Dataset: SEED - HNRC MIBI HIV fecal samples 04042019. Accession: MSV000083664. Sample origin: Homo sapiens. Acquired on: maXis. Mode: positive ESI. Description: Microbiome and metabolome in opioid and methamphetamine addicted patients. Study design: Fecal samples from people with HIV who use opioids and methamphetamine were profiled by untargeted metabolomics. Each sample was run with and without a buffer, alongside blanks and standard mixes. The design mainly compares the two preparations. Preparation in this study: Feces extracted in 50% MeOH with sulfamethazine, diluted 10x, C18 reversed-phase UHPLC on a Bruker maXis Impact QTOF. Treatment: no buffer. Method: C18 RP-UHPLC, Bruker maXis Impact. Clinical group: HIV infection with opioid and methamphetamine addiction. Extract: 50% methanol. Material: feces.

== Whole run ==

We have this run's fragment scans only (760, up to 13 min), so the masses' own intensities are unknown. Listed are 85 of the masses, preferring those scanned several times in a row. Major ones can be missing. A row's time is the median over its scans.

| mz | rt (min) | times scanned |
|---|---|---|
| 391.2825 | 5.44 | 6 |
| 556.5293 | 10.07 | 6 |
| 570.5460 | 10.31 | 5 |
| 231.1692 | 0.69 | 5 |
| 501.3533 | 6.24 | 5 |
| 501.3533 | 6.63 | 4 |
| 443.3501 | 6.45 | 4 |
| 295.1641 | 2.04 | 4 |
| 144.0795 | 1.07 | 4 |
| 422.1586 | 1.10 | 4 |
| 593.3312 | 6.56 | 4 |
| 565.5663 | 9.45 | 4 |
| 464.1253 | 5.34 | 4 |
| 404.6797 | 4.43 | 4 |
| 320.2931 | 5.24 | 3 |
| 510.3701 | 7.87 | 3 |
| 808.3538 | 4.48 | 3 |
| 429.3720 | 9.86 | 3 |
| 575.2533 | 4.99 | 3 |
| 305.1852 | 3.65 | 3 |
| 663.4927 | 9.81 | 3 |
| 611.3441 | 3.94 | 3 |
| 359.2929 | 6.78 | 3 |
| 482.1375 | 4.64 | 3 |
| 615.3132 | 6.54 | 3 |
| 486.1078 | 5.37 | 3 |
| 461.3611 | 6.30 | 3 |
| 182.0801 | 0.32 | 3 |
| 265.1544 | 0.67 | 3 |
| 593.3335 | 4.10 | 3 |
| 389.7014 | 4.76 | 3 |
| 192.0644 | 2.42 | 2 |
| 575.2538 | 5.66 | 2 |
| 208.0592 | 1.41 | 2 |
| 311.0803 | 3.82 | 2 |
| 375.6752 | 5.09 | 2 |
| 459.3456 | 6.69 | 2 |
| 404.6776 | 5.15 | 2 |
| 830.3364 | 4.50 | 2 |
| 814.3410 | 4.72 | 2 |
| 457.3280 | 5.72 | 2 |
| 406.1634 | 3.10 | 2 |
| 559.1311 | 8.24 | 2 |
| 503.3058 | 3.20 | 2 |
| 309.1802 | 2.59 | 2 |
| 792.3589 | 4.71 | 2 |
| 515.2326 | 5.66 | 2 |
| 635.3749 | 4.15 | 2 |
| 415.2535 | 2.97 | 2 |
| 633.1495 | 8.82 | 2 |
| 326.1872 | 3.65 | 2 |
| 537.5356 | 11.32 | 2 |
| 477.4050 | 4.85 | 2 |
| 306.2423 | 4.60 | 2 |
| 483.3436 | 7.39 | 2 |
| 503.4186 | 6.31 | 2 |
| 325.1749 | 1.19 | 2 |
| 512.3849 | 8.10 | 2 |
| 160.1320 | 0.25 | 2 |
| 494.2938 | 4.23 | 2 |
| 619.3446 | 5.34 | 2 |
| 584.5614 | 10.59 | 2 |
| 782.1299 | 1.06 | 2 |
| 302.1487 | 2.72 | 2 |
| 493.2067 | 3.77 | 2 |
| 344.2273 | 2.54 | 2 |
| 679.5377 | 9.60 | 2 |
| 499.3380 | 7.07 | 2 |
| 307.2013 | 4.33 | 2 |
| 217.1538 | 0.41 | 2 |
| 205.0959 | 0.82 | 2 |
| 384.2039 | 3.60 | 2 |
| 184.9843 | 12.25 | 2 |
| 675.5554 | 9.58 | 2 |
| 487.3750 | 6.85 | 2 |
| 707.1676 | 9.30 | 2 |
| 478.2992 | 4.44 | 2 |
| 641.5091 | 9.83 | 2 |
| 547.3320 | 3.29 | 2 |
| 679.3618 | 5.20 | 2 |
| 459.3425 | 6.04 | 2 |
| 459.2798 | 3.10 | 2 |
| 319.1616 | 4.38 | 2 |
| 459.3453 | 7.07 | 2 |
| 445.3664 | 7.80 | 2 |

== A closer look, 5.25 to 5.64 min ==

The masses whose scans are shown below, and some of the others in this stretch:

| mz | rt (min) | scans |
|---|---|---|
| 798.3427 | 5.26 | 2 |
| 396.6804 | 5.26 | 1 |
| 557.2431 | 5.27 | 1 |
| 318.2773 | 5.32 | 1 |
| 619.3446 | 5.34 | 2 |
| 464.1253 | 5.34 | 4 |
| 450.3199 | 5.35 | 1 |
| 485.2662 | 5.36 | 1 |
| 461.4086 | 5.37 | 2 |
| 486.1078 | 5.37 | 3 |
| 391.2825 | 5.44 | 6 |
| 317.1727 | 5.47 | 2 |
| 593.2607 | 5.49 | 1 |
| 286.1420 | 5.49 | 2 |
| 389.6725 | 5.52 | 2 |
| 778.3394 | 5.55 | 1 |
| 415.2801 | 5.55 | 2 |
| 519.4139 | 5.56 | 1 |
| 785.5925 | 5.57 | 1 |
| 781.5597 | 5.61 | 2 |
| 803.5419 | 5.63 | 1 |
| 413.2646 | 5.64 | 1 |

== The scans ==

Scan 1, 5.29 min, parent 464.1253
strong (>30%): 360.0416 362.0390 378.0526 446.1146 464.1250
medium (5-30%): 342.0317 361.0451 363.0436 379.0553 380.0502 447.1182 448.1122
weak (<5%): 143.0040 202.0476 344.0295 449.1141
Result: [M+H]+ of C23H23ClFNO6; a weak lead is COc1cc2c(cc1C(O)c1cccc(Cl)c1F)c(=O)c(C(=O)O)cn2C(CO)C(C)C or something close to it. Confidence 0.50. Likely class: Quinolines and derivatives.
Ranked candidates for C23H23ClFNO6 [M+H]+:
  30% COc1cc2c(cc1C(O)c1cccc(Cl)c1F)c(=O)c(C(=O)O)cn2C(CO)C(C)C
  22% COc1cc2c(cc1Cc1ccc(O)c(Cl)c1F)c(=O)c(C(=O)O)cn2C(CO)C(C)C
  4% COc1cc2c(cc1Cc1cccc(Cl)c1F)c(O)c(C(=O)O)c(=O)n2C(CO)C(C)C
  44% other
Peaks:
  m/z 464.1250 C23H24ClFNO6+ precursor
  m/z 446.1146 C23H22ClFNO5+
  m/z 378.0526 C18H14ClFNO5+
  m/z 362.0390 C17H13ClNO6+
  m/z 360.0416 C18H12ClFNO4+

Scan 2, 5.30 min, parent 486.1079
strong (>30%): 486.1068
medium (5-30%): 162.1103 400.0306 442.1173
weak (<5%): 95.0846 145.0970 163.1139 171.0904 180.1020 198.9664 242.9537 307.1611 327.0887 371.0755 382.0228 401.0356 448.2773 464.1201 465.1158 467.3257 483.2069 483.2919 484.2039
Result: Elutes with scan 1, and together they fit one molecule, C23H23ClFNO6, as [M+H]+ there and [M+Na]+ here. So this ion is probably C23H23ClFNNaO6+.
Peaks:
  m/z 486.1068 C23H23ClFNNaO6+ precursor
  m/z 442.1173 C22H23ClFNNaO4+
  m/z 400.0306 C18H13ClFNNaO5+
  m/z 180.1020 C7H15FNO3+
  m/z 162.1103 C7H16NO3+
  m/z 95.0846 C7H11+

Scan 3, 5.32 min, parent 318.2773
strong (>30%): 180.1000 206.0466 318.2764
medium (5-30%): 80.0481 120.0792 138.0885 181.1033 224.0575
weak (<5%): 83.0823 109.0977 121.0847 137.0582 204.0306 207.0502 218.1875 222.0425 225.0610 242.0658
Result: Fragments with one fitting formula: 120.0792 C8H10N+. No confident formula. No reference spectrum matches.

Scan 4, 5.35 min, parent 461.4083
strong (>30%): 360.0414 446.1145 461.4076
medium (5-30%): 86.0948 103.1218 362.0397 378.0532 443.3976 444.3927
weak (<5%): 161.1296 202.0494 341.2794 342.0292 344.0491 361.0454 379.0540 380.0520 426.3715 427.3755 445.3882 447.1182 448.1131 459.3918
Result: The ion is C29H53N2O2+. This scan alone may not settle the call.

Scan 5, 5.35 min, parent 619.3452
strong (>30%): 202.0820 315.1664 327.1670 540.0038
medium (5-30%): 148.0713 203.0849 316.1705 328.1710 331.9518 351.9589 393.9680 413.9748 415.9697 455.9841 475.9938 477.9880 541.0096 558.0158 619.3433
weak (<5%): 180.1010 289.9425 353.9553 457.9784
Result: Tentatively Stercobilinogen, CCC1C(=O)NC(Cc2[nH]c(Cc3[nH]c(CC4NC(=O)C(C)C4CC)c(C)c3CCC(=O)O)c(CCC(=O)O)c2C)C1C (C33H48N4O6, [M+Na]+). This scan alone may not settle the call. Confidence 0.66.
Ranked candidates for C33H48N4O6 [M+Na]+:
  66% Stercobilinogen, CCC1C(=O)NC(Cc2[nH]c(Cc3[nH]c(CC4NC(=O)C(C)C4CC)c(C)c3CCC(=O)O)c(CCC(=O)O)c2C)C1C
  34% other
Peaks:
  m/z 619.3433 C33H48N4NaO6+ precursor
  m/z 202.0820 C10H13NNaO2+
  m/z 180.1010 C10H14NO2+

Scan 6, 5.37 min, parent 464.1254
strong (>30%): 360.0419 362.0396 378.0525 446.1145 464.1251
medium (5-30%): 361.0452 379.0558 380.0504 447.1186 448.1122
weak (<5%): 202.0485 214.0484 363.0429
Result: The ion is C23H24ClFNO6+. Confidence 0.96. Likely class: Quinolines and derivatives.
Peaks:
  m/z 464.1251 C23H24ClFNO6+ precursor
  m/z 446.1145 C23H22ClFNO5+
  m/z 378.0525 C18H14ClFNO5+
  m/z 362.0396 C17H13ClNO6+
  m/z 360.0419 C18H12ClFNO4+

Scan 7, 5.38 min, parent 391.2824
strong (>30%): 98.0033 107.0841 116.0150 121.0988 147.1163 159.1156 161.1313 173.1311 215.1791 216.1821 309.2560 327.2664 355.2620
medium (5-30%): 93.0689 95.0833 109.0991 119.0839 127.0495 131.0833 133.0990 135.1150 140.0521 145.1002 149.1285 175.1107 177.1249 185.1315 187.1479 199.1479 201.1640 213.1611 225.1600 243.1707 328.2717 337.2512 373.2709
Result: The ion is C24H39O4+. Confidence 1.00. Likely class: Steroids and steroid derivatives.
Peaks:
  m/z 373.2709 C24H37O3+
  m/z 355.2620 C24H35O2+
  m/z 337.2512 C24H33O+
  m/z 327.2664 C23H35O+
  m/z 309.2560 C23H33+
  m/z 243.1707 C17H23O+
  m/z 213.1611 C16H21+
  m/z 185.1315 C14H17+
  m/z 177.1249 C12H17O+
  m/z 175.1107 C12H15O+
  m/z 173.1311 C13H17+
  m/z 161.1313 C12H17+
  m/z 159.1156 C12H15+
  m/z 147.1163 C11H15+
  m/z 145.1002 C11H13+
  m/z 135.1150 C10H15+
  m/z 133.0990 C10H13+
  m/z 131.0833 C10H11+
  m/z 121.0988 C9H13+
  m/z 119.0839 C9H11+
  m/z 109.0991 C8H13+
  m/z 107.0841 C8H11+
  m/z 95.0833 C7H11+
  m/z 93.0689 C7H9+

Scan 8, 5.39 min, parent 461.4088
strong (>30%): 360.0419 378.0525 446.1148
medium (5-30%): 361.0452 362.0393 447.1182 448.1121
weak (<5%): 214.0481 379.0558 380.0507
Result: Tentative composition C29H53N2O2+. This scan alone may not settle the call. Much of the strong signal is not assigned to this ion.

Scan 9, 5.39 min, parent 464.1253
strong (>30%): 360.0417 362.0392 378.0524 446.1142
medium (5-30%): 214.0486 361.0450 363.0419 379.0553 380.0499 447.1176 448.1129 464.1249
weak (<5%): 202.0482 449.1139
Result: [M+H]+ of C23H23ClFNO6; a weak lead is COc1cc2c(cc1C(O)c1cccc(Cl)c1F)c(=O)c(C(=O)O)cn2C(CO)C(C)C or something close to it. Confidence 0.50. Likely class: Quinolines and derivatives.
Ranked candidates for C23H23ClFNO6 [M+H]+:
  30% COc1cc2c(cc1C(O)c1cccc(Cl)c1F)c(=O)c(C(=O)O)cn2C(CO)C(C)C
  22% COc1cc2c(cc1Cc1ccc(O)c(Cl)c1F)c(=O)c(C(=O)O)cn2C(CO)C(C)C
  4% COc1cc2c(cc1Cc1cccc(Cl)c1F)c(O)c(C(=O)O)c(=O)n2C(CO)C(C)C
  44% other
Peaks:
  m/z 464.1249 C23H24ClFNO6+ precursor
  m/z 446.1142 C23H22ClFNO5+
  m/z 378.0524 C18H14ClFNO5+
  m/z 362.0392 C17H13ClNO6+
  m/z 360.0417 C18H12ClFNO4+

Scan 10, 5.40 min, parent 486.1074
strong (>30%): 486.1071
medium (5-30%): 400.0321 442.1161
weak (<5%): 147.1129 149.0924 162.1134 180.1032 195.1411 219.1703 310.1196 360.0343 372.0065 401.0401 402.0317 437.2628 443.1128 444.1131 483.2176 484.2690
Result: Comes out with scan 1, and together they fit one molecule, C23H23ClFNO6, as [M+H]+ there and [M+Na]+ here. That would make the ion C23H23ClFNNaO6+.
Peaks:
  m/z 486.1071 C23H23ClFNNaO6+ precursor
  m/z 444.1131 C23H23ClNO6+
  m/z 442.1161 C22H23ClFNNaO4+
  m/z 149.0924 C8H14NaO+

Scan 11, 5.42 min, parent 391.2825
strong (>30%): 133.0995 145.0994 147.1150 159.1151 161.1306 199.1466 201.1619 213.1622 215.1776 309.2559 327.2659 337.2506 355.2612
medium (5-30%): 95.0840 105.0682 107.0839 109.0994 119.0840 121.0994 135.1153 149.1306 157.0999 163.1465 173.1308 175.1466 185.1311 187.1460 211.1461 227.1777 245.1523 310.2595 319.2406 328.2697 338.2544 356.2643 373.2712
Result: Putatively 12-Ketolithocholic acid (C24H38O4, [M+H]+): CC(CCC(=O)O)C1CCC2C3CCC4CC(O)CCC4(C)C3CC(=O)C12C. Class: Steroids and steroid derivatives.
Peaks:
  m/z 373.2712 C24H37O3+
  m/z 355.2612 C24H35O2+
  m/z 337.2506 C24H33O+
  m/z 327.2659 C23H35O+
  m/z 319.2406 C24H31+
  m/z 309.2559 C23H33+
  m/z 245.1523 C16H21O2+
  m/z 227.1777 C17H23+
  m/z 215.1776 C16H23+
  m/z 213.1622 C16H21+
  m/z 211.1461 C16H19+
  m/z 201.1619 C15H21+
  m/z 199.1466 C15H19+
  m/z 187.1460 C14H19+
  m/z 185.1311 C14H17+
  m/z 175.1466 C13H19+
  m/z 173.1308 C13H17+
  m/z 163.1465 C12H19+
  m/z 161.1306 C12H17+
  m/z 159.1151 C12H15+
  m/z 157.0999 C12H13+
  m/z 149.1306 C11H17+
  m/z 147.1150 C11H15+
  m/z 145.0994 C11H13+
  m/z 135.1153 C10H15+
  m/z 133.0995 C10H13+
  m/z 121.0994 C9H13+
  m/z 119.0840 C9H11+
  m/z 109.0994 C8H13+
  m/z 107.0839 C8H11+
  m/z 105.0682 C8H9+
  m/z 95.0840 C7H11+

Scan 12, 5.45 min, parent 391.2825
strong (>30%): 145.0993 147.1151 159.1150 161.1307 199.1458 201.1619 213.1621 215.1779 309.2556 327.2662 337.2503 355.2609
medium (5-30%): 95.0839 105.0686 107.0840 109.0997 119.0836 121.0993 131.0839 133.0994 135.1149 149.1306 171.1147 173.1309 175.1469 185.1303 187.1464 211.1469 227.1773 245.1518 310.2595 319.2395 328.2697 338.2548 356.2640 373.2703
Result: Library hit: 12-Ketolithocholic acid; C24H38O4; [M+H]+; CC(CCC(=O)O)C1CCC2C3CCC4CC(O)CCC4(C)C3CC(=O)C12C.
Peaks:
  m/z 373.2703 C24H37O3+
  m/z 355.2609 C24H35O2+
  m/z 337.2503 C24H33O+
  m/z 327.2662 C23H35O+
  m/z 319.2395 C24H31+
  m/z 309.2556 C23H33+
  m/z 245.1518 C16H21O2+
  m/z 227.1773 C17H23+
  m/z 215.1779 C16H23+
  m/z 213.1621 C16H21+
  m/z 211.1469 C16H19+
  m/z 201.1619 C15H21+
  m/z 199.1458 C15H19+
  m/z 187.1464 C14H19+
  m/z 185.1303 C14H17+
  m/z 175.1469 C13H19+
  m/z 173.1309 C13H17+
  m/z 171.1147 C13H15+
  m/z 161.1307 C12H17+
  m/z 159.1150 C12H15+
  m/z 149.1306 C11H17+
  m/z 147.1151 C11H15+
  m/z 145.0993 C11H13+
  m/z 135.1149 C10H15+
  m/z 133.0994 C10H13+
  m/z 131.0839 C10H11+
  m/z 121.0993 C9H13+
  m/z 119.0836 C9H11+
  m/z 109.0997 C8H13+
  m/z 107.0840 C8H11+
  m/z 105.0686 C8H9+
  m/z 95.0839 C7H11+

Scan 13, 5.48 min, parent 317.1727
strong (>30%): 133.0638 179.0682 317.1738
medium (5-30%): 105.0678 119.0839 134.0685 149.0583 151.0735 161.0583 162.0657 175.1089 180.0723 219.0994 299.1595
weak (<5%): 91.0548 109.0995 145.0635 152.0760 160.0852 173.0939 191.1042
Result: Likely formula C19H24O4 ([M+H]+, ion C19H25O4+). Confidence 0.72.
Peaks:
  m/z 317.1738 C19H25O4+ precursor
  m/z 299.1595 C19H23O3+
  m/z 219.0994 C13H15O3+
  m/z 179.0682 C10H11O3+
  m/z 175.1089 C12H15O+
  m/z 161.0583 C10H9O2+
  m/z 151.0735 C9H11O2+
  m/z 149.0583 C9H9O2+
  m/z 133.0638 C9H9O+
  m/z 119.0839 C9H11+
  m/z 109.0995 C8H13+
  m/z 105.0678 C8H9+

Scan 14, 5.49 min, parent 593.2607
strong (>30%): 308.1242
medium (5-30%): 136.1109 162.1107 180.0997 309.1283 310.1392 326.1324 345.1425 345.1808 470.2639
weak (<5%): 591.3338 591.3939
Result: The ion is C34H38N2NaO6+. This scan alone may not settle the call. Confidence 0.93.
Peaks:
  m/z 326.1324 C17H21NNaO4+
  m/z 180.0997 C10H14NO2+
  m/z 162.1107 C7H16NO3+
  m/z 136.1109 C9H14N+

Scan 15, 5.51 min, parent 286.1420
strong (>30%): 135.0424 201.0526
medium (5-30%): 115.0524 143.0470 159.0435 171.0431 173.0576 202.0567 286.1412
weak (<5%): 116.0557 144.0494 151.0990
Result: C17H19NO3, seen as [M+H]+. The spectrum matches Piperine, C(=CC=Cc1ccc2c(c1)OCO2)C(=O)N1CCCCC1 (MSI level 2).
Peaks:
  m/z 286.1412 C17H20NO3+ precursor
  m/z 201.0526 C12H9O3+ from *C(=O)C=CC=Cc1ccc2c(c1)OCO2
  m/z 173.0576 C11H9O2+ from *C=CC=Cc1ccc2c(c1)OCO2
  m/z 171.0431 C11H7O2+
  m/z 159.0435 C10H7O2+
  m/z 143.0470 C10H7O+
  m/z 135.0424 C8H7O2+
  m/z 115.0524 C9H7+

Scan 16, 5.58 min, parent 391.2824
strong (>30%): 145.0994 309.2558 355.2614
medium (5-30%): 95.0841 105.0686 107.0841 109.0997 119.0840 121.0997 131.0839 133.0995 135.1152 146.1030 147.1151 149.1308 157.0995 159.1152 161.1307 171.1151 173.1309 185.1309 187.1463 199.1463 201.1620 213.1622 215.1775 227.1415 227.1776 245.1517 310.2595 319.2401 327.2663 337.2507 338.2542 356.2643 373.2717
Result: [M+H]+, C24H38O4, CC(CCC(=O)O)C1CCC2C3CCC4CC(O)CCC4(C)C3CC(=O)C12C, 12-Ketolithocholic acid [level 2].
Peaks:
  m/z 373.2717 C24H37O3+
  m/z 355.2614 C24H35O2+
  m/z 337.2507 C24H33O+
  m/z 327.2663 C23H35O+
  m/z 319.2401 C24H31+
  m/z 309.2558 C23H33+
  m/z 245.1517 C16H21O2+
  m/z 227.1776 C17H23+
  m/z 215.1775 C16H23+
  m/z 213.1622 C16H21+
  m/z 201.1620 C15H21+
  m/z 199.1463 C15H19+
  m/z 187.1463 C14H19+
  m/z 185.1309 C14H17+
  m/z 173.1309 C13H17+
  m/z 171.1151 C13H15+
  m/z 161.1307 C12H17+
  m/z 159.1152 C12H15+
  m/z 157.0995 C12H13+
  m/z 149.1308 C11H17+
  m/z 147.1151 C11H15+
  m/z 145.0994 C11H13+
  m/z 135.1152 C10H15+
  m/z 133.0995 C10H13+
  m/z 131.0839 C10H11+
  m/z 121.0997 C9H13+
  m/z 119.0840 C9H11+
  m/z 109.0997 C8H13+
  m/z 107.0841 C8H11+
  m/z 105.0686 C8H9+
  m/z 95.0841 C7H11+

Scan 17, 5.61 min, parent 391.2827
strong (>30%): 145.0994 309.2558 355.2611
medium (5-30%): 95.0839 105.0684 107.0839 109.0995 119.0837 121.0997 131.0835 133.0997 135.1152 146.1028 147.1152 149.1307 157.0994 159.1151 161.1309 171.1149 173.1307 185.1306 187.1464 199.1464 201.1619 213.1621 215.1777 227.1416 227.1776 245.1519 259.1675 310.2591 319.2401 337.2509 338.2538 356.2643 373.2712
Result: Level 2: 12-Ketolithocholic acid | C24H38O4 | [M+H]+ | CC(CCC(=O)O)C1CCC2C3CCC4CC(O)CCC4(C)C3CC(=O)C12C.
Peaks:
  m/z 373.2712 C24H37O3+
  m/z 355.2611 C24H35O2+
  m/z 337.2509 C24H33O+
  m/z 319.2401 C24H31+
  m/z 309.2558 C23H33+
  m/z 259.1675 C17H23O2+
  m/z 245.1519 C16H21O2+
  m/z 227.1776 C17H23+
  m/z 215.1777 C16H23+
  m/z 213.1621 C16H21+
  m/z 201.1619 C15H21+
  m/z 199.1464 C15H19+
  m/z 187.1464 C14H19+
  m/z 185.1306 C14H17+
  m/z 173.1307 C13H17+
  m/z 171.1149 C13H15+
  m/z 161.1309 C12H17+
  m/z 159.1151 C12H15+
  m/z 157.0994 C12H13+
  m/z 149.1307 C11H17+
  m/z 147.1152 C11H15+
  m/z 145.0994 C11H13+
  m/z 135.1152 C10H15+
  m/z 133.0997 C10H13+
  m/z 131.0835 C10H11+
  m/z 121.0997 C9H13+
  m/z 119.0837 C9H11+
  m/z 109.0995 C8H13+
  m/z 107.0839 C8H11+
  m/z 105.0684 C8H9+
  m/z 95.0839 C7H11+

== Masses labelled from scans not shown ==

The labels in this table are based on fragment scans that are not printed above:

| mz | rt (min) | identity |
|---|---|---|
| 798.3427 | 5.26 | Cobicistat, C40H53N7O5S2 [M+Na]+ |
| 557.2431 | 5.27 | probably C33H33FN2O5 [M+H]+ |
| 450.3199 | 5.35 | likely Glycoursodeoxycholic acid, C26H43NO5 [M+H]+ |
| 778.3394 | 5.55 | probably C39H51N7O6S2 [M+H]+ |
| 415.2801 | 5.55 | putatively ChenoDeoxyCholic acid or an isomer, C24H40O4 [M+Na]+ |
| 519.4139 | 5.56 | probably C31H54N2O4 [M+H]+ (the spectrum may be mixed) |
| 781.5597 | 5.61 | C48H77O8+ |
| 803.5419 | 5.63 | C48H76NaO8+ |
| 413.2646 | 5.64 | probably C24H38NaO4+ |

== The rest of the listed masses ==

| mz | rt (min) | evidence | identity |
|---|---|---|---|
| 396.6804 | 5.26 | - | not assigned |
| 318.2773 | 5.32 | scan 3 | not assigned |
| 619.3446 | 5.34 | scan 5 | tentatively Stercobilinogen, C33H48N4O6 [M+Na]+ |
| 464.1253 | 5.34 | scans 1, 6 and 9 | tentatively COc1cc2c(cc1C(O)c1cccc(Cl)c1F)c(=O)c(C(=O)O)cn2C(CO)C(C)C or an isomer, C23H23ClFNO6 [M+H]+ |
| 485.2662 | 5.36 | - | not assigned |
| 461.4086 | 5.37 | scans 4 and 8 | probably C29H53N2O2+ |
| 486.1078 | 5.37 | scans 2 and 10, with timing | probably [M+Na]+ of the molecule that gives 464.1253 (C23H23ClFNO6) |
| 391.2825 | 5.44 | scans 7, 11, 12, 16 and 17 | putatively 12-Ketolithocholic acid, C24H38O4 [M+H]+ |
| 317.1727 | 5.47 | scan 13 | probably C19H24O4 [M+H]+ |
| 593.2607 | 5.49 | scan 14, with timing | probably [2M+Na]+ of the molecule that gives 286.1420 (putatively Piperine) |
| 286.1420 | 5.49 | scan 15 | putatively Piperine, C17H19NO3 [M+H]+ |
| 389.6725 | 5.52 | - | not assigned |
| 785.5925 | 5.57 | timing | probably [2M+H]+ of the molecule that gives 415.2801 (putatively ChenoDeoxyCholic acid or an isomer) |

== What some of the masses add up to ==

- At 5.34 min, 2 masses probably come from one molecule, tentatively COc1cc2c(cc1C(O)c1cccc(Cl)c1F)c(=O)c(C(=O)O)cn2C(CO)C(C)C or an isomer (C23H23ClFNO6): 464.1253 [M+H]+ and 486.1078 [M+Na]+.
- At 5.49 min, 2 masses probably come from one molecule, putatively Piperine (C17H19NO3): 286.1420 [M+H]+ and 593.2607 [2M+Na]+.
- At 5.55 min, 2 masses probably come from one molecule, putatively ChenoDeoxyCholic acid or an isomer (C24H40O4): 415.2801 [M+Na]+ and 785.5925 [2M+H]+.